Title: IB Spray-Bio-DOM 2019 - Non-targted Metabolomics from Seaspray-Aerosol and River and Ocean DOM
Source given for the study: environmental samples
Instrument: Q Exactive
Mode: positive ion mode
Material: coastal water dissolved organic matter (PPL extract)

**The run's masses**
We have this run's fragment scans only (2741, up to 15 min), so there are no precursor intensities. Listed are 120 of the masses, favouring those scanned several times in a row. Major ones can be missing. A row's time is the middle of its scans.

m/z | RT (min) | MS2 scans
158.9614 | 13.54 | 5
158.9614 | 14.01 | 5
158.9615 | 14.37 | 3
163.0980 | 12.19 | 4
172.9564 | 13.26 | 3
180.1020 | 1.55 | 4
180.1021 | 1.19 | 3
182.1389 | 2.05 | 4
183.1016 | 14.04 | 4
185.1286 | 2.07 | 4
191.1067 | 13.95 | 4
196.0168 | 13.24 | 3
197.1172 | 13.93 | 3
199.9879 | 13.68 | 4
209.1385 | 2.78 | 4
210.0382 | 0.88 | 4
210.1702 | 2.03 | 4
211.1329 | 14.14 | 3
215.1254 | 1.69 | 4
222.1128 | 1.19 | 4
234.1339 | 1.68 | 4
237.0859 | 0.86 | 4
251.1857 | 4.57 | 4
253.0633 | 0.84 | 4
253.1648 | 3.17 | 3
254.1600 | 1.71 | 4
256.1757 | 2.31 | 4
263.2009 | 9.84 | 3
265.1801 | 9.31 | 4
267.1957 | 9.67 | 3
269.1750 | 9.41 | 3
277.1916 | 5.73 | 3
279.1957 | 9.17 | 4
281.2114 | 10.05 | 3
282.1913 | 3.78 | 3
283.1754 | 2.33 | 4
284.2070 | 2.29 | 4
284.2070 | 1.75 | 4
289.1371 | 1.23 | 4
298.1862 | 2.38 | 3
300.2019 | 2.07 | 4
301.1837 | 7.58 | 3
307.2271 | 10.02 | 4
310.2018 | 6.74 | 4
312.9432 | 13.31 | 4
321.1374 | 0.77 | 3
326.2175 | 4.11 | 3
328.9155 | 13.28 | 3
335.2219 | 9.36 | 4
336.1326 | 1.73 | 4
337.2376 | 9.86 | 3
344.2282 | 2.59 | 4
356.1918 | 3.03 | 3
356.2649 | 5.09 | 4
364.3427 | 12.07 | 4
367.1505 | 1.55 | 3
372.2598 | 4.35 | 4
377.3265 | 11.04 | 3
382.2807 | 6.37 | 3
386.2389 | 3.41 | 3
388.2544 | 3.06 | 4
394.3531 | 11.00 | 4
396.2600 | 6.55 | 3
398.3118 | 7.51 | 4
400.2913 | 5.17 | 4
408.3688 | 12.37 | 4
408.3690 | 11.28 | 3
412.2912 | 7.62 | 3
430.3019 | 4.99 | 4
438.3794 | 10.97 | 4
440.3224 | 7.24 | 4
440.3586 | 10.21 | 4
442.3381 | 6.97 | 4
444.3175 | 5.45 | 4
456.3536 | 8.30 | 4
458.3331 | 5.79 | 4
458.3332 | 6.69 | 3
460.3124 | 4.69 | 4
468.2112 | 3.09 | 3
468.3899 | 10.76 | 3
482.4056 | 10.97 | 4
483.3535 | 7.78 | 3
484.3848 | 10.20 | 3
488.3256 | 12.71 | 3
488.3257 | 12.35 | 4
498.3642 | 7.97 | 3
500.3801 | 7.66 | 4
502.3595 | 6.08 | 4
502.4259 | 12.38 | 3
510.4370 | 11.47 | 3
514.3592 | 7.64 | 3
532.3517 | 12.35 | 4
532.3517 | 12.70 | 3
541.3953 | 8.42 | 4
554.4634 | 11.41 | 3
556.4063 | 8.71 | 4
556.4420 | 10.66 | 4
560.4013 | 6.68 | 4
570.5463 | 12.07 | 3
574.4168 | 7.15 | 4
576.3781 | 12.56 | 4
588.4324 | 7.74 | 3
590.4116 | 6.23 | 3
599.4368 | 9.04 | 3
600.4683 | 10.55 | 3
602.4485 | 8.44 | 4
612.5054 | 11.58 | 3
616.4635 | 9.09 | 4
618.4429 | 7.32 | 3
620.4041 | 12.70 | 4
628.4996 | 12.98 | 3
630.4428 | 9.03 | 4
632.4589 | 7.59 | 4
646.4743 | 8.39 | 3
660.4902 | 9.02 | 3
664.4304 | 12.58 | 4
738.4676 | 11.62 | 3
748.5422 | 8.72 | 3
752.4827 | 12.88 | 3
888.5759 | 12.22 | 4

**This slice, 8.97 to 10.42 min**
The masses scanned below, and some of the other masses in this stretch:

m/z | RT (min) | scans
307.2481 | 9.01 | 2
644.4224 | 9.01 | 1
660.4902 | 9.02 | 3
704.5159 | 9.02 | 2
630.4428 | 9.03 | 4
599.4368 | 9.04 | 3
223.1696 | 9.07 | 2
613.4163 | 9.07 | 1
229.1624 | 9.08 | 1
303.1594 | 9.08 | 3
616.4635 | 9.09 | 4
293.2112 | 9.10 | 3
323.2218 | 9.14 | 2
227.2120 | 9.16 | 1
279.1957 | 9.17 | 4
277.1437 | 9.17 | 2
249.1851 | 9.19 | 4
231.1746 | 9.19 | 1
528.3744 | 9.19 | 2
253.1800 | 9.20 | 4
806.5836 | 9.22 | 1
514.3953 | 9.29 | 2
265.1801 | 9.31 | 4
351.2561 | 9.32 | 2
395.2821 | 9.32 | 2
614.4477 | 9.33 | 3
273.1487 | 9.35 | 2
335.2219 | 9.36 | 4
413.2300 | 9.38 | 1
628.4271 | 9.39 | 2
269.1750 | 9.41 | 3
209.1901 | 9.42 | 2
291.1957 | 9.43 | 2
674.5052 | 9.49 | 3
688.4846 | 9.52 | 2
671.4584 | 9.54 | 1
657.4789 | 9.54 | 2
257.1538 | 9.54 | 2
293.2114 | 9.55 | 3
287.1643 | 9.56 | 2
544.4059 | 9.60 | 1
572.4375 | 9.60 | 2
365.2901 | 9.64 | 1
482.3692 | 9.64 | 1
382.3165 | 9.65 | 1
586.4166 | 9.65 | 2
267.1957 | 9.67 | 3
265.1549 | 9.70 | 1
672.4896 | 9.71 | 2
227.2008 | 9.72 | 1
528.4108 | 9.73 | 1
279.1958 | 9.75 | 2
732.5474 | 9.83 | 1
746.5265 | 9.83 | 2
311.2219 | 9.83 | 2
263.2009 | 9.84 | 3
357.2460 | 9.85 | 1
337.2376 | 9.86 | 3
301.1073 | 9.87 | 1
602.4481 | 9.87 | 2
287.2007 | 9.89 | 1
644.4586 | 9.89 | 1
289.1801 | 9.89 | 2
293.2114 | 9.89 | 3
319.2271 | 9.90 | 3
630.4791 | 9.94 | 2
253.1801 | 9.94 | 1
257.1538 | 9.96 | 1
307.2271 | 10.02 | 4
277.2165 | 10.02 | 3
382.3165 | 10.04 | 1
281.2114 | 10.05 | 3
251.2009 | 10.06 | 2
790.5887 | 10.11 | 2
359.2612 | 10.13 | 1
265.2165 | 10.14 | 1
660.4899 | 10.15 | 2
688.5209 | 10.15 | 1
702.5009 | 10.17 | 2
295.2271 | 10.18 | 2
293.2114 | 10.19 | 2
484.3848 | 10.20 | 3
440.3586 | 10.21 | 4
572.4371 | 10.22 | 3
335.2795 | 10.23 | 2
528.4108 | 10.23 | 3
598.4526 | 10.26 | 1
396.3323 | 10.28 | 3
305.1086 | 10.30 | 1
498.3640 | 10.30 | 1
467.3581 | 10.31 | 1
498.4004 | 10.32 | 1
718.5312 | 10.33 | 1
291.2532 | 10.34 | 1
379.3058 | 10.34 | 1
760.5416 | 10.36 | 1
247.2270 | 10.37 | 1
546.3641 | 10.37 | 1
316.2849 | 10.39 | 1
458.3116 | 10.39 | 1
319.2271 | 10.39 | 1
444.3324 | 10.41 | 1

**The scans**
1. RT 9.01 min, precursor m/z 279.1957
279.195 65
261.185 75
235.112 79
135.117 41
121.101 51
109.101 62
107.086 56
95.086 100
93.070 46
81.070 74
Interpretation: Composition C17H27O3+; not identified further. Confidence 0.99.
Peaks: 81.070: C6H9+; 93.070: C7H9+; 95.086: C7H11+; 107.086: C8H11+; 109.101: C8H13+; 121.101: C9H13+; 135.117: C10H15+; 261.185: C17H25O2+ (loss of H2O); 279.195: C17H27O3+ (precursor)

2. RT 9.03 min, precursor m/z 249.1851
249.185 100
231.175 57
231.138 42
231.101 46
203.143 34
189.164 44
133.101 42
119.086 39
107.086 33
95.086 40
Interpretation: Composition C16H25O2+; not identified further. Confidence 1.00.
Peaks: 95.086: C7H11+; 107.086: C8H11+; 119.086: C9H11+; 189.164: C14H21+ (loss of C2H4O2); 203.143: C14H19O+ (loss of C2H6O); 231.175: C16H23O+ (loss of H2O); 249.185: C16H25O2+ (precursor)

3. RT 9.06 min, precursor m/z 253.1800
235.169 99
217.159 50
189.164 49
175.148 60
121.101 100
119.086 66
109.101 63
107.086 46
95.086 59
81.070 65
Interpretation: Ion C15H25O3+, likely [M+H]+ of C15H24O3; structure open. Confidence 0.95.
Candidates for C15H24O3 [M+H]+, with the chance of each: tricinonoic acid, C=C(C=CC(CCC(C)=O)C(C)C)CCC(=O)O: 0.15; 7-methylidene-10-oxo-4-propan-2-ylundec-5-enoic acid, C=C(C=CC(CCC(=O)O)C(C)C)CCC(C)=O: 0.08; other: 0.77
Peaks: 81.070: C6H9+; 95.086: C7H11+; 107.086: C8H11+; 109.101: C8H13+; 119.086: C9H11+; 121.101: C9H13+; 175.148: C13H19+ (loss of C2H6O3); 189.164: C14H21+ (loss of CH2O2 + H2O); 217.159: C15H21O+ (loss of 2 H2O); 235.169: C15H23O2+ (loss of H2O)

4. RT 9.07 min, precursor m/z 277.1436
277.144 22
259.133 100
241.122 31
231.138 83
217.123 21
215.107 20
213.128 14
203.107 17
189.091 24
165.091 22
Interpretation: Ion C16H21O4+, likely [M+H]+ of C16H20O4; structure open. Confidence 0.82.
Candidates, with the chance of each: CC1=C(C)C(=O)C(CCC2(C)CCC(=O)O2)=C(C)C1=O as [M+H]+: 0.21; CC(=CCC1=C(C)C(=O)C(C)=C(C)C1=O)CCC(=O)O as [M+H]+: 0.16; Tocopheronic acid, CC1=C(C)C(=O)C(CCC(C)(O)CCC(=O)O)=C(C)C1=O as [M+H-H2O]+: 0.07; other: 0.56
Peaks: 165.091: C10H13O2+; 189.091: C12H13O2+ (loss of C4H8O2); 203.107: C13H15O2+ (loss of C3H6O2); 213.128: C15H17O+ (loss of CH2O2 + H2O); 215.107: C14H15O2+ (loss of C2H6O2); 217.123: C14H17O2+ (loss of C2H4O2); 231.138: C15H19O2+ (loss of CH2O2); 241.122: C16H17O2+ (loss of 2 H2O); 259.133: C16H19O3+ (loss of H2O); 277.144: C16H21O4+ (precursor)

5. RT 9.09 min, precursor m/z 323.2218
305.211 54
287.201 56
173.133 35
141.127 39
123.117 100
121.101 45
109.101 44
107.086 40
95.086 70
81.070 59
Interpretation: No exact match. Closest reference: FA 18:2;O3 ([M+H-2H2O]+ 293.2111), shifted by +30.0106 (+CH2O). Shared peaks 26, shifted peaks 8. Ion formula C19H31O4+. Treat the relationship as a lead only.
Peaks: 81.070: C6H9+; 95.086: C7H11+; 107.086: C8H11+; 109.101: C8H13+; 121.101: C9H13+; 123.117: C9H15+; 173.133: C13H17+; 287.201: C19H27O2+ (loss of 2 H2O); 305.211: C19H29O3+ (loss of H2O)

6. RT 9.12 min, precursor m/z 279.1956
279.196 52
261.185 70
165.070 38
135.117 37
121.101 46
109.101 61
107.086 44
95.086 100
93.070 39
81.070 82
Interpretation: Composition C17H27O3+; not identified further. Confidence 0.99.
Peaks: 81.070: C6H9+; 93.070: C7H9+; 95.086: C7H11+; 107.086: C8H11+; 109.101: C8H13+; 121.101: C9H13+; 135.117: C10H15+; 261.185: C17H25O2+ (loss of H2O); 279.196: C17H27O3+ (precursor)

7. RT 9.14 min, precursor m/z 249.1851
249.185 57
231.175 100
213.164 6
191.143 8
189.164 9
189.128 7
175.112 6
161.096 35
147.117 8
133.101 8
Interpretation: Composition C16H25O2+; not identified further. Confidence 1.00.
Peaks: 147.117: C11H15+; 161.096: C11H13O+ (loss of C5H12O); 175.112: C12H15O+ (loss of C4H10O); 189.128: C13H17O+ (loss of C3H8O); 189.164: C14H21+ (loss of C2H4O2); 191.143: C13H19O+ (loss of C3H6O); 213.164: C16H21+ (loss of 2 H2O); 231.175: C16H23O+ (loss of H2O); 249.185: C16H25O2+ (precursor)

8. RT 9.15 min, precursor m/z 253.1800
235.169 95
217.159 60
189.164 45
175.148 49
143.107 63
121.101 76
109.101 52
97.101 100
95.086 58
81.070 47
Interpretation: Composition C15H25O3+; not identified further. Confidence 1.00.
Peaks: 81.070: C6H9+; 95.086: C7H11+; 97.101: C7H13+; 109.101: C8H13+; 121.101: C9H13+; 143.107: C8H15O2+; 175.148: C13H19+ (loss of C2H6O3); 189.164: C14H21+ (loss of CH2O2 + H2O); 217.159: C15H21O+ (loss of 2 H2O); 235.169: C15H23O2+ (loss of H2O)

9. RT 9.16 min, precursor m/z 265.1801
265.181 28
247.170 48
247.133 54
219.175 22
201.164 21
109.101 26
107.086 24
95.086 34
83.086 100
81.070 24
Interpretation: Composition C16H25O3+; not identified further. Confidence 1.00.
Peaks: 81.070: C6H9+; 83.086: C6H11+; 95.086: C7H11+; 107.086: C8H11+; 109.101: C8H13+; 201.164: C15H21+ (loss of CH2O2 + H2O); 219.175: C15H23O+ (loss of CH2O2); 247.170: C16H23O2+ (loss of H2O); 265.181: C16H25O3+ (precursor)

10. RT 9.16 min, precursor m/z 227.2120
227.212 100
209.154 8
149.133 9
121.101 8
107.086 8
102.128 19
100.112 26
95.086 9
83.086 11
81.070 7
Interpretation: Ion C13H27N2O+, likely [M+H]+ of C13H26N2O; structure open. Confidence 0.96.
Peaks: 81.070: C6H9+; 83.086: C6H11+; 95.086: C7H11+; 100.112: C6H14N+; 102.128: C6H16N+; 107.086: C8H11+; 121.101: C9H13+; 149.133: C11H17+; 227.212: C13H27N2O+ (precursor)

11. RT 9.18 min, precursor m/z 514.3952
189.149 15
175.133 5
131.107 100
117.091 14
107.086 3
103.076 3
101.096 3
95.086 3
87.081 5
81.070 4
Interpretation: Ion C25H56NO9+, likely [M+NH4]+ of C25H52O9; structure open. Confidence 0.96. Likely class: Organooxygen compounds.
Peaks: 87.081: C5H11O+; 117.091: C6H13O2+; 131.107: C7H15O2+; 175.133: C9H19O3+; 189.149: C10H21O3+

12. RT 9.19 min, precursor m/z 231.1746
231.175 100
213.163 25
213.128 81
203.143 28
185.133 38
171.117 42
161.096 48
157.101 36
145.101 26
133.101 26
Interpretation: Composition C16H23O+; not identified further. Confidence 1.00.
Peaks: 145.101: C11H13+ (loss of C5H10O); 157.101: C12H13+ (loss of C4H10O); 161.096: C11H13O+ (loss of C5H10); 171.117: C13H15+ (loss of C3H8O); 185.133: C14H17+ (loss of C2H6O); 203.143: C14H19O+ (loss of C2H4); 213.163: C16H21+ (loss of H2O); 231.175: C16H23O+ (precursor)

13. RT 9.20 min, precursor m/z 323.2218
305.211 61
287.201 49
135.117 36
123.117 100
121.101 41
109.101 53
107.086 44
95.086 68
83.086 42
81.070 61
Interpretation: Composition C19H31O4+; not identified further. Confidence 0.99.
Peaks: 81.070: C6H9+; 83.086: C6H11+; 95.086: C7H11+; 107.086: C8H11+; 109.101: C8H13+; 121.101: C9H13+; 123.117: C9H15+; 135.117: C10H15+; 287.201: C19H27O2+ (loss of 2 H2O); 305.211: C19H29O3+ (loss of H2O)

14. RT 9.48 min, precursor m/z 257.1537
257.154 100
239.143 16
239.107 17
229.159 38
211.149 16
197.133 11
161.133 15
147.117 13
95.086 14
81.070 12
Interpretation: Composition C17H21O2+; not identified further. Confidence 0.99.
Peaks: 81.070: C6H9+; 95.086: C7H11+; 147.117: C11H15+; 161.133: C12H17+ (loss of C5H4O2); 197.133: C15H17+ (loss of C2H4O2); 211.149: C16H19+ (loss of CH2O2); 229.159: C16H21O+ (loss of CO); 239.143: C17H19O+ (loss of H2O); 257.154: C17H21O2+ (precursor)

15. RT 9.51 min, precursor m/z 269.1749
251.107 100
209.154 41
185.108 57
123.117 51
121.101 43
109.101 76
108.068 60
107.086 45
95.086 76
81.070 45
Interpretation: Mass differences fit C2H4O2 to 209.154, C6H10O4 to 123.117. By mass alone: 123.117 C9H15+, 121.101 C9H13+, 109.101 C8H13+, 107.086 C8H11+, 95.086 C7H11+, 81.070 C6H9+. No formula scored well. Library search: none.

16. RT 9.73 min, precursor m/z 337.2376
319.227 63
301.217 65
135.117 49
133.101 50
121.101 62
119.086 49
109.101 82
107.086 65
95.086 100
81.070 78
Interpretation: Composition C20H33O4+; not identified further. Confidence 1.00.
Peaks: 81.070: C6H9+; 95.086: C7H11+; 107.086: C8H11+; 109.101: C8H13+; 119.086: C9H11+; 121.101: C9H13+; 135.117: C10H15+; 301.217: C20H29O2+ (loss of 2 H2O); 319.227: C20H31O3+ (loss of H2O)

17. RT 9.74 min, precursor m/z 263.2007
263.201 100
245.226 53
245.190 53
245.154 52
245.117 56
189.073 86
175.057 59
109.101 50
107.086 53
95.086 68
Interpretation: Composition C17H27O2+; not identified further. Confidence 1.00.
Peaks: 95.086: C7H11+; 107.086: C8H11+; 109.101: C8H13+; 245.190: C17H25O+ (loss of H2O); 263.201: C17H27O2+ (precursor)

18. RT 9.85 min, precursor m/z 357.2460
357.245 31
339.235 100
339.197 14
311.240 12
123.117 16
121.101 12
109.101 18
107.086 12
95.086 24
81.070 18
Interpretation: Mass differences fit H2O to 339.235, CH2O2 to 311.240. Formula candidates: C20H37O3S+ 0.70. If C20H37O3S+: assigned product ions: 339.235 C20H35O2S+, 311.240 C19H35OS+, 123.117 C9H15+, 121.101 C9H13+, 109.101 C8H13+, 107.086 C8H11+, 95.086 C7H11+, 81.070 C6H9+. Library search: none.

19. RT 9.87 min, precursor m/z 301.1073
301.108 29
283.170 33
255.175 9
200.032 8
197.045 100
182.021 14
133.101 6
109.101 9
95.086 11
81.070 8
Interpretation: Ion C17H17O5+, likely [M+H]+ of C17H16O5; structure open. Confidence 0.95.
Peaks: 81.070: C6H9+; 95.086: C7H11+; 182.021: C8H6O5+•; 197.045: C9H9O5+; 301.108: C17H17O5+ (precursor)

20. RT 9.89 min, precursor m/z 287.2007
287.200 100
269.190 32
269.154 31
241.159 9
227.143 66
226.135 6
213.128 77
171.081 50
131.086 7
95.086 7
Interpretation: Composition C19H27O2+; not identified further. Confidence 1.00.
Peaks: 95.086: C7H11+; 131.086: C10H11+; 171.081: C12H11O+; 213.128: C15H17O+ (loss of C4H10O); 227.143: C16H19O+ (loss of C3H8O); 241.159: C17H21O+ (loss of C2H6O); 269.190: C19H25O+ (loss of H2O); 287.200: C19H27O2+ (precursor)

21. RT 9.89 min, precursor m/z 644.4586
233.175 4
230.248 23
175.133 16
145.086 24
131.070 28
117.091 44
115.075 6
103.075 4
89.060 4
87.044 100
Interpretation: Composition C31H66NO12+; not identified further. Confidence 0.95.
Peaks: 87.044: C4H7O2+; 89.060: C4H9O2+; 103.075: C5H11O2+; 115.075: C6H11O2+; 117.091: C6H13O2+; 131.070: C6H11O3+; 145.086: C7H13O3+; 175.133: C9H19O3+; 230.248: C14H32NO+; 233.175: C12H25O4+

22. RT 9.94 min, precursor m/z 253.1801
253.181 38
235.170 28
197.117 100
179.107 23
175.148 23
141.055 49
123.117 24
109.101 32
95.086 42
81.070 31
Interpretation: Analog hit: b-Caryophyllene oxide | C=C1CCC2OC2(C)CCC2C1CC2(C)C | [M+H]+ | delta +31.9898 | +O2. 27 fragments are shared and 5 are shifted. That gives C15H24O3 ([M+H]+). The scaffold is a hypothesis.
Peaks: 81.070: C6H9+; 95.086: C7H11+; 109.101: C8H13+; 123.117: C9H15+; 141.055: C7H9O3+; 175.148: C13H19+ (loss of C2H6O3); 179.107: C11H15O2+ (loss of C4H10O); 197.117: C11H17O3+ (loss of C4H8); 235.170: C15H23O2+ (loss of H2O); 253.181: C15H25O3+ (precursor)

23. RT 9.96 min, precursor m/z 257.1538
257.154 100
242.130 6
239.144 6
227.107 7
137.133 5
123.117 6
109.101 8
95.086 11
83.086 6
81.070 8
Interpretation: Composition C17H21O2+; not identified further. Confidence 0.97.
Peaks: 81.070: C6H9+; 83.086: C6H11+; 95.086: C7H11+; 109.101: C8H13+; 123.117: C9H15+; 137.133: C10H17+; 227.107: C15H15O2+ (loss of C2H6); 239.144: C17H19O+ (loss of H2O); 242.130: C16H18O2+•; 257.154: C17H21O2+ (precursor)

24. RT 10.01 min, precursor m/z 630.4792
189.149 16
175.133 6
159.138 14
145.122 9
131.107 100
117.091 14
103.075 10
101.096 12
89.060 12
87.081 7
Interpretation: Ion C31H68NO11+, likely [M+NH4]+ of C31H64O11; structure open. Confidence 0.93. Likely class: Organooxygen compounds.
Peaks: 87.081: C5H11O+; 89.060: C4H9O2+; 101.096: C6H13O+; 103.075: C5H11O2+; 117.091: C6H13O2+; 131.107: C7H15O2+; 145.122: C8H17O2+; 159.138: C9H19O2+; 175.133: C9H19O3+; 189.149: C10H21O3+

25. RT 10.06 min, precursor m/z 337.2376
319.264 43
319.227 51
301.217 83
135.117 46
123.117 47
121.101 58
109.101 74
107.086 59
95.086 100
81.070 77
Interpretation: Composition C20H33O4+; not identified further. Confidence 1.00.
Peaks: 81.070: C6H9+; 95.086: C7H11+; 107.086: C8H11+; 109.101: C8H13+; 121.101: C9H13+; 123.117: C9H15+; 135.117: C10H15+; 301.217: C20H29O2+ (loss of 2 H2O); 319.227: C20H31O3+ (loss of H2O)

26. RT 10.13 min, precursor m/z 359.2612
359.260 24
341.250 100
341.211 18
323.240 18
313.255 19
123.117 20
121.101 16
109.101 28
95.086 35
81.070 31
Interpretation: Mass differences fit H2O to 341.250, 2 H2O to 323.240, CH2O2 to 313.255. By mass alone: 123.117 C9H15+, 121.101 C9H13+, 109.101 C8H13+, 95.086 C7H11+, 81.070 C6H9+. Formula candidates: C20H39O3S+ 0.48. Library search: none.

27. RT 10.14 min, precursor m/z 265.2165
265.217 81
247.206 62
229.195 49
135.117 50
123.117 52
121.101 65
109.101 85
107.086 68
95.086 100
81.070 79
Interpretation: Composition C17H29O2+; not identified further. Confidence 1.00.
Peaks: 81.070: C6H9+; 95.086: C7H11+; 107.086: C8H11+; 109.101: C8H13+; 121.101: C9H13+; 123.117: C9H15+; 135.117: C10H15+; 229.195: C17H25+ (loss of 2 H2O); 247.206: C17H27O+ (loss of H2O); 265.217: C17H29O2+ (precursor)

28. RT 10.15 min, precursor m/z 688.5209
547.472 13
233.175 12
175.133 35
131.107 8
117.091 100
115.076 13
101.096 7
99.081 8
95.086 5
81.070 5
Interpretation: Ion C34H74NO12+, likely [M+NH4]+ of C34H70O12; structure open. Confidence 0.95.
Candidates for C34H70O12 [M+NH4]+, with the chance of each: COCC(C)OCC(C)OCC(C)OCC(C)OCC(C)OCC(C)OCC(C)OCC(C)OCC(C)OCC(C)OCC(C)O (in silico): 0.09; COC(C)COC(C)COC(C)COC(C)COC(C)COC(C)COC(C)COC(C)COC(C)COC(C)COC(C)CO (in silico): 0.04; other: 0.87
Peaks: 81.070: C6H9+; 95.086: C7H11+; 99.081: C6H11O+; 101.096: C6H13O+; 115.076: C6H11O2+; 117.091: C6H13O2+; 131.107: C7H15O2+; 175.133: C9H19O3+; 233.175: C12H25O4+

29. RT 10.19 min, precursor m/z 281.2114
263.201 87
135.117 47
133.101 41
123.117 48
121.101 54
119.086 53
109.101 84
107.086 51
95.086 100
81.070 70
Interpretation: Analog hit: 1-methyl-4-(6-methylhept-5-en-2-yl)-2,3-dioxabicyclo[2.2.2]oct-5-ene | CC(C)=CCCC(C)C12C=CC(C)(CC1)OO2 | [M+H]+ | delta +44.0262 | +C2H4O. 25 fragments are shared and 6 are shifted. That gives C17H28O3 ([M+H]+). The link is tentative.
Peaks: 81.070: C6H9+; 95.086: C7H11+; 107.086: C8H11+; 109.101: C8H13+; 119.086: C9H11+; 121.101: C9H13+; 123.117: C9H15+; 135.117: C10H15+; 263.201: C17H27O2+ (loss of H2O)

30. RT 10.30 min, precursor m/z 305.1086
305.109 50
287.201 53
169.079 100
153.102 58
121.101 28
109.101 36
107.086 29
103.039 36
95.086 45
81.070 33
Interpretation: Tentatively diazinon, CCOP(=S)(OCC)Oc1cc(C)nc(C(C)C)n1 (C12H21N2O3PS, [M+H]+). Confidence 0.61. Likely class: Carboxylic acids and derivatives.
Candidates for C12H21N2O3PS [M+H]+, with the chance of each: diazinon, CCOP(=S)(OCC)Oc1cc(C)nc(C(C)C)n1: 0.61; other: 0.39
Peaks: 81.070: C6H9+; 95.086: C7H11+; 107.086: C8H11+; 109.101: C8H13+; 121.101: C9H13+; 169.079: C8H13N2S+; 305.109: C12H22N2O3PS+ (precursor)

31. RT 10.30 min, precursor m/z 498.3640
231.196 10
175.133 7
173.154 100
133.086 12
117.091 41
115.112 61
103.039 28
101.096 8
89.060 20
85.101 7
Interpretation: Tentatively CCCCCCCCCCOCCOCCOCCOCCOCCOCCOCC(=O)O or a related isomer (C24H48O9, [M+NH4]+). Confidence 0.60.
Peaks: 85.101: C6H13+; 89.060: C4H9O2+; 101.096: C6H13O+; 103.039: C4H7O3+; 115.112: C7H15O+; 117.091: C6H13O2+; 173.154: C10H21O2+; 175.133: C9H19O3+; 231.196: C13H27O3+

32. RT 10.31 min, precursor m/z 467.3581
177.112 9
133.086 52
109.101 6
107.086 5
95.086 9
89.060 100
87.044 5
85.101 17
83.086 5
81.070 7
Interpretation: Tentative composition C24H51O8+. This ion alone may not settle the call. Confidence 0.80.
Peaks: 81.070: C6H9+; 83.086: C6H11+; 85.101: C6H13+; 87.044: C4H7O2+; 89.060: C4H9O2+; 95.086: C7H11+; 107.086: C8H11+; 109.101: C8H13+; 177.112: C8H17O4+

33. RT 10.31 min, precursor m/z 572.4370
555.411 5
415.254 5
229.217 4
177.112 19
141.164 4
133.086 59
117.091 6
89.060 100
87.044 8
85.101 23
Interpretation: Tentatively CCCCCCCCCCOCCOCCOCCOCCOCCOCCOCCOCCOCCO or a related isomer (C28H58O10, [M+NH4]+). Confidence 0.56. Likely class: Organooxygen compounds.
Peaks: 85.101: C6H13+; 87.044: C4H7O2+; 89.060: C4H9O2+; 117.091: C6H13O2+; 177.112: C8H17O4+; 229.217: C14H29O2+; 415.254: C18H39O10+; 555.411: C28H59O10+ (loss of NH3)

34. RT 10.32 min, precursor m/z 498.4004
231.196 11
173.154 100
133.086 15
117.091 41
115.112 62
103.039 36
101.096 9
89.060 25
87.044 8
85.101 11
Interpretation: Ion C25H56NO8+, likely [M+NH4]+ of C25H52O8; structure open. Confidence 0.88. Likely class: Organooxygen compounds.
Peaks: 85.101: C6H13+; 87.044: C4H7O2+; 89.060: C4H9O2+; 101.096: C6H13O+; 103.039: C4H7O3+; 115.112: C7H15O+; 117.091: C6H13O2+; 173.154: C10H21O2+; 231.196: C13H27O3+

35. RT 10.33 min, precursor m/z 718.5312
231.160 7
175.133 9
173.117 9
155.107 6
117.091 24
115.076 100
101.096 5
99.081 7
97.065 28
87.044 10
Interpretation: Ion C35H76NO13+, likely [M+NH4]+ of C35H72O13; structure open. Confidence 0.88. Likely class: Organooxygen compounds. This scan alone may not settle the call.
Candidates for C35H72O13 [M+NH4]+, with the chance of each: CCCCCCCCOCC(C)OCC(C)OCC(C)OCCOCCOCCOCCOCCOCCOCCOCCOCCO (in silico): 0.16; CCCCCCCCCCCOCCOCCOCCOCCOCCOCCOCCOCCOCCOCCOCCOCCO: 0.03; other: 0.81
Peaks: 87.044: C4H7O2+; 97.065: C6H9O+; 99.081: C6H11O+; 101.096: C6H13O+; 115.076: C6H11O2+; 117.091: C6H13O2+; 155.107: C9H15O2+; 173.117: C9H17O3+; 175.133: C9H19O3+; 231.160: C12H23O4+

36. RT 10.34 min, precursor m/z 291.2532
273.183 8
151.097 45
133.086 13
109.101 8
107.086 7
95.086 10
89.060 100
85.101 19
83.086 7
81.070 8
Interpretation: Ion C16H35O4+, likely [M+H]+ of C16H34O4; structure open. Confidence 0.91. Likely class: Organooxygen compounds. This scan alone may not settle the call.
Peaks: 81.070: C6H9+; 83.086: C6H11+; 85.101: C6H13+; 95.086: C7H11+; 107.086: C8H11+; 109.101: C8H13+; 151.097: C6H15O4+

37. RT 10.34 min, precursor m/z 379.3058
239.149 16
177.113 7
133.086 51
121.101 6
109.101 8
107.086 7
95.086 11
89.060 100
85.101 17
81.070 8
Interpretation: Tentatively 2-[2-[2-[2-(2-decoxyethoxy)ethoxy]ethoxy]ethoxy]ethanol, CCCCCCCCCCOCCOCCOCCOCCOCCO or a related isomer (C20H42O6, [M+H]+). Confidence 0.61. Likely class: Organooxygen compounds.
Peaks: 81.070: C6H9+; 85.101: C6H13+; 89.060: C4H9O2+; 95.086: C7H11+; 107.086: C8H11+; 109.101: C8H13+; 121.101: C9H13+; 177.113: C8H17O4+; 239.149: C10H23O6+

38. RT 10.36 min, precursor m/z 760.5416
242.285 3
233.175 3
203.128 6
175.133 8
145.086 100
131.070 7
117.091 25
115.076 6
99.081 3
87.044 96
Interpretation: Ion C37H78NO14+, likely [M+NH4]+ of C37H74O14; structure open. Confidence 0.74.
Peaks: 87.044: C4H7O2+; 115.076: C6H11O2+; 117.091: C6H13O2+; 131.070: C6H11O3+; 145.086: C7H13O3+; 175.133: C9H19O3+; 203.128: C10H19O4+

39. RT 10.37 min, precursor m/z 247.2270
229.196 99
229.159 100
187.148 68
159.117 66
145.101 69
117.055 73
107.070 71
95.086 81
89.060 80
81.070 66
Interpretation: Tentative composition C14H31O3+. This scan alone may not settle the call.

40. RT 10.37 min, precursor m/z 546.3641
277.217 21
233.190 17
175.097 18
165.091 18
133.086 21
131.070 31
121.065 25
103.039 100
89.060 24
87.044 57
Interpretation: Composition C28H52NO9+; not identified further. Confidence 1.00. Likely class: Benzene and substituted derivatives.
Peaks: 87.044: C4H7O2+; 89.060: C4H9O2+; 103.039: C4H7O3+; 121.065: C8H9O+; 131.070: C6H11O3+; 165.091: C10H13O2+; 175.097: C8H15O4+; 233.190: C16H25O+; 277.217: C18H29O2+

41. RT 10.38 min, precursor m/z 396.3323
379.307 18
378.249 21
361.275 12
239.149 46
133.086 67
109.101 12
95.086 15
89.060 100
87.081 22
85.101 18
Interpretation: Appears at about the same time as scan 37, and the two masses fit one molecule, C20H42O6, as [M+H]+ there and [M+NH4]+ here. The ion is then C20H46NO6+.
Candidates for C20H42O6 [M+NH4]+, with the chance of each: 2-[2-[2-[2-(2-decoxyethoxy)ethoxy]ethoxy]ethoxy]ethanol, CCCCCCCCCCOCCOCCOCCOCCOCCO: 0.29; other: 0.71
Peaks: 85.101: C6H13+; 87.081: C5H11O+; 89.060: C4H9O2+; 95.086: C7H11+; 109.101: C8H13+; 239.149: C10H23O6+; 379.307: C20H43O6+ (loss of NH3)

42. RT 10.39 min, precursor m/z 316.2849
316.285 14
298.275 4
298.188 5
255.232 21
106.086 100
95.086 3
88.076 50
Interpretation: Likely N,N-bis(2-hydroxyethyl)tetradecanamide, CCCCCCCCCCCCCC(=O)N(CCO)CCO or a close isomer (C18H37NO3, [M+H]+). Confidence 0.73. Likely class: Fatty Acyls.
Peaks: 88.076: C4H10NO+; 106.086: C4H12NO2+; 255.232: C16H31O2+ (loss of C2H7NO); 316.285: C18H38NO3+ (precursor)

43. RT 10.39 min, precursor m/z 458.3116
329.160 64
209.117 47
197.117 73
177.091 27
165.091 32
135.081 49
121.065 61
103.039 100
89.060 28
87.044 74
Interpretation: Ion C24H44NO7+, likely [M+NH4]+ of C24H40O7; structure open. Confidence 0.83.
Candidates for C24H40O7 [M+NH4]+, with the chance of each: CC(C)(C)CC(C)(C)c1ccc(OCCOCCOCCOCCOCC(=O)O)cc1 (in silico): 0.12; CCCCCC(C)(C)c1ccc(OCCOCCOCCOCCOCC(=O)O)cc1: 0.10; other: 0.78
Peaks: 87.044: C4H7O2+; 103.039: C4H7O3+; 121.065: C8H9O+; 135.081: C9H11O+; 165.091: C10H13O2+; 177.091: C11H13O2+; 197.117: C11H17O3+; 209.117: C12H17O3+; 329.160: C16H25O7+

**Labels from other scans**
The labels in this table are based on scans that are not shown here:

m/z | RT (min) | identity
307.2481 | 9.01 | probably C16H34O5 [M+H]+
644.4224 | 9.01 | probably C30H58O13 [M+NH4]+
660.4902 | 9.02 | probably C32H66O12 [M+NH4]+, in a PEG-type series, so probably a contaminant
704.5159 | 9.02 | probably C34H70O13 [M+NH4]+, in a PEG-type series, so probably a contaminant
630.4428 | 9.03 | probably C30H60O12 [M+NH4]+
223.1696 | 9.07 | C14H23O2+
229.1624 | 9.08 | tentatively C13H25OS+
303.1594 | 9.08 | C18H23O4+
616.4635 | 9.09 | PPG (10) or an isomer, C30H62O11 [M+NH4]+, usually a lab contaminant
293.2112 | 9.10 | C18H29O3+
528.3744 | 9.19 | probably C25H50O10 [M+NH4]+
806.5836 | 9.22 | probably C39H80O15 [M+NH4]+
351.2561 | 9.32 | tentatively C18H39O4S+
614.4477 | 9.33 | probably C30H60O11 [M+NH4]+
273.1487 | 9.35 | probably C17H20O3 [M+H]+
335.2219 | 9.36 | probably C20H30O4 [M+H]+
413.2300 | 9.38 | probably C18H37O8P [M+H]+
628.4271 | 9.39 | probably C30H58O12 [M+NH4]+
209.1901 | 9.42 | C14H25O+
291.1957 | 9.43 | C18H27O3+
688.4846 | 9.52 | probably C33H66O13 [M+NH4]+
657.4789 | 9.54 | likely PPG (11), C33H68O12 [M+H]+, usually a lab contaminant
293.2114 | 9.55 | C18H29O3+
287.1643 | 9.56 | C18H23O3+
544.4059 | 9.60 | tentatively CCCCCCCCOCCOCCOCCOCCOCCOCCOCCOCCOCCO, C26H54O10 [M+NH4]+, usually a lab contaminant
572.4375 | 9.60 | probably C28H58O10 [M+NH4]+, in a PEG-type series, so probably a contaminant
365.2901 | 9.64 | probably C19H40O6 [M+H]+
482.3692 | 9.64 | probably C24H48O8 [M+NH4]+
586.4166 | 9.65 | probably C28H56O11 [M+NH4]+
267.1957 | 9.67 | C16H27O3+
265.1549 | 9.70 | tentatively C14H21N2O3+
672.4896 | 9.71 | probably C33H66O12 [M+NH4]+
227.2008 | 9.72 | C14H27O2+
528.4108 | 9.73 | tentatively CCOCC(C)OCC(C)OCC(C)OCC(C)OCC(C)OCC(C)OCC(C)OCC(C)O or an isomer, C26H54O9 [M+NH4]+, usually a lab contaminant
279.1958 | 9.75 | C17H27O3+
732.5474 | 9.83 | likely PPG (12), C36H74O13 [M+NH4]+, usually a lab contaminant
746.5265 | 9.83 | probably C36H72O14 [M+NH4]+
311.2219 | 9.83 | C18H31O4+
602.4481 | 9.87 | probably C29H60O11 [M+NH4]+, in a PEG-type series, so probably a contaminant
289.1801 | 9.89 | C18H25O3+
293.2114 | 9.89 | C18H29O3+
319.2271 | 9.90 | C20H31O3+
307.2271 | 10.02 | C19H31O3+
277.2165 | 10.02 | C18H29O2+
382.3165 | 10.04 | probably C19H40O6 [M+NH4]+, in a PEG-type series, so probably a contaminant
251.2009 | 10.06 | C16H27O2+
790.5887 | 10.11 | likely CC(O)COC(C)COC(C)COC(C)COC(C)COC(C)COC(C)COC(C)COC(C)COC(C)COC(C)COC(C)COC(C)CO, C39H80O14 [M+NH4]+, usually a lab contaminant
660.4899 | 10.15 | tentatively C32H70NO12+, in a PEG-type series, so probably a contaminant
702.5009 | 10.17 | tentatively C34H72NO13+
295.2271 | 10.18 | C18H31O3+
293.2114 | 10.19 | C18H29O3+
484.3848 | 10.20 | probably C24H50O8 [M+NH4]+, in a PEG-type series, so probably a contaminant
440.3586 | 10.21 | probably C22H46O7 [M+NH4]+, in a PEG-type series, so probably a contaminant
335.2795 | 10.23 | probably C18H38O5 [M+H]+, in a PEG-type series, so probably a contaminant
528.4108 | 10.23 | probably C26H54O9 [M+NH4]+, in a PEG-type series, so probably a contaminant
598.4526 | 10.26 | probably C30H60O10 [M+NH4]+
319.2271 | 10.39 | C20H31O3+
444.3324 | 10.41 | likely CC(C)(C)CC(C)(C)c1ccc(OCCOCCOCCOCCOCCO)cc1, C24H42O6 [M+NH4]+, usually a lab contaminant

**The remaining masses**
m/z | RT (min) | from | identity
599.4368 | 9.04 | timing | probably [M+H]+ of the molecule that gives 616.4635 (PPG (10) or an isomer), usually a lab contaminant
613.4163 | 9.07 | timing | probably [M+H]+ of the molecule that gives 630.4428 (C30H60O12)
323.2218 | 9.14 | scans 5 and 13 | C19H31O4+
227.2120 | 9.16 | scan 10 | probably C13H26N2O [M+H]+
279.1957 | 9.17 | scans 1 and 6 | C17H27O3+
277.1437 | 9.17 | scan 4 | probably C16H20O4 [M+H]+
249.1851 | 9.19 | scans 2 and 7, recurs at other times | C16H25O2+ (perhaps background, or a peak's tail)
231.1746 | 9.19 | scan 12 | C16H23O+
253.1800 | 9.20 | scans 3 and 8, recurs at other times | probably C15H24O3 [M+H]+ (perhaps background, or a peak's tail)
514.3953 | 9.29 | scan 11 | probably C25H52O9 [M+NH4]+, in a PEG-type series, so probably a contaminant
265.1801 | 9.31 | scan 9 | C16H25O3+
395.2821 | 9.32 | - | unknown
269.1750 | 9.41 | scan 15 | unknown
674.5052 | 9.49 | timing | probably [M+NH4]+ of the molecule that gives 657.4789 (likely PPG (11)), usually a lab contaminant
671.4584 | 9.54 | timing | probably [M+H]+ of the molecule that gives 688.4846 (C33H66O13)
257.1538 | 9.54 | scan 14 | C17H21O2+
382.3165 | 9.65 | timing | probably [M+NH4]+ of the molecule that gives 365.2901 (C19H40O6)
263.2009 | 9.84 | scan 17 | C17H27O2+
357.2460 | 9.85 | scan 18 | unknown
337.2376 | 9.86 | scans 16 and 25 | C20H33O4+
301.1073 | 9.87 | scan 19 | probably C17H16O5 [M+H]+
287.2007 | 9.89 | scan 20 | C19H27O2+
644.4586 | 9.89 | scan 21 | C31H66NO12+
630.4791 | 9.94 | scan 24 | probably C31H64O11 [M+NH4]+, in a PEG-type series, so probably a contaminant
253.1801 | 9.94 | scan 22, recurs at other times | probably C15H24O3 [M+H]+ (perhaps background, or a peak's tail)
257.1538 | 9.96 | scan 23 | C17H21O2+
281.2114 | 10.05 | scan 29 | probably C17H28O3 [M+H]+
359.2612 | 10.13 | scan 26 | unknown
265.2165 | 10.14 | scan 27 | C17H29O2+
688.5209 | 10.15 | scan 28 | probably C34H70O12 [M+NH4]+, in a PEG-type series, so probably a contaminant
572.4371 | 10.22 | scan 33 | tentatively CCCCCCCCCCOCCOCCOCCOCCOCCOCCOCCOCCOCCO or an isomer, C28H58O10 [M+NH4]+, usually a lab contaminant
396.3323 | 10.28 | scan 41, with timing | probably [M+NH4]+ of the molecule that gives 379.3058 (C20H42O6), usually a lab contaminant
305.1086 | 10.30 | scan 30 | tentatively diazinon, C12H21N2O3PS [M+H]+
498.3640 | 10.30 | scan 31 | tentatively CCCCCCCCCCOCCOCCOCCOCCOCCOCCOCC(=O)O or an isomer, C24H48O9 [M+NH4]+, usually a lab contaminant
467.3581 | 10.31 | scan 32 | tentatively C24H51O8+, in a PEG-type series, so probably a contaminant
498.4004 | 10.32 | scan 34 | probably C25H52O8 [M+NH4]+, in a PEG-type series, so probably a contaminant
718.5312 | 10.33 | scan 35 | probably C35H72O13 [M+NH4]+, in a PEG-type series, so probably a contaminant
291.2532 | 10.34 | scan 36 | probably C16H34O4 [M+H]+, in a PEG-type series, so probably a contaminant
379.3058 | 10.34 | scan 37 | tentatively 2-[2-[2-[2-(2-decoxyethoxy)ethoxy]ethoxy]ethoxy]ethanol or an isomer, C20H42O6 [M+H]+, usually a lab contaminant
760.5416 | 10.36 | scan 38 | probably C37H74O14 [M+NH4]+
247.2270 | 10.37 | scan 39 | tentatively C14H31O3+, in a PEG-type series, so probably a contaminant
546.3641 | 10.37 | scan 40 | C28H52NO9+
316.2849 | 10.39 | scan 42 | likely N,N-bis(2-hydroxyethyl)tetradecanamide or an isomer, C18H37NO3 [M+H]+, usually a lab contaminant
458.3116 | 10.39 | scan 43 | probably C24H40O7 [M+NH4]+

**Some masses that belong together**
- At 9.03 min, 2 masses probably come from one molecule, C30H60O12: 630.4428 [M+NH4]+ and 613.4163 [M+H]+.
- At 9.09 min, 2 masses probably come from one molecule, PPG (10) or an isomer (C30H62O11), usually a lab contaminant: 616.4635 [M+NH4]+ and 599.4368 [M+H]+.
- At 9.52 min, 2 masses probably come from one molecule, C33H66O13: 688.4846 [M+NH4]+ and 671.4584 [M+H]+.
- At 9.54 min, 2 masses probably come from one molecule, likely PPG (11) (C33H68O12), usually a lab contaminant: 657.4789 [M+H]+ and 674.5052 [M+NH4]+.
- At 9.64 min, 2 masses probably come from one molecule, C19H40O6: 365.2901 [M+H]+ and 382.3165 [M+NH4]+.
- At 10.34 min, 2 masses probably come from one molecule, tentatively 2-[2-[2-[2-(2-decoxyethoxy)ethoxy]ethoxy]ethoxy]ethanol or an isomer (C20H42O6), usually a lab contaminant: 379.3058 [M+H]+ and 396.3323 [M+NH4]+.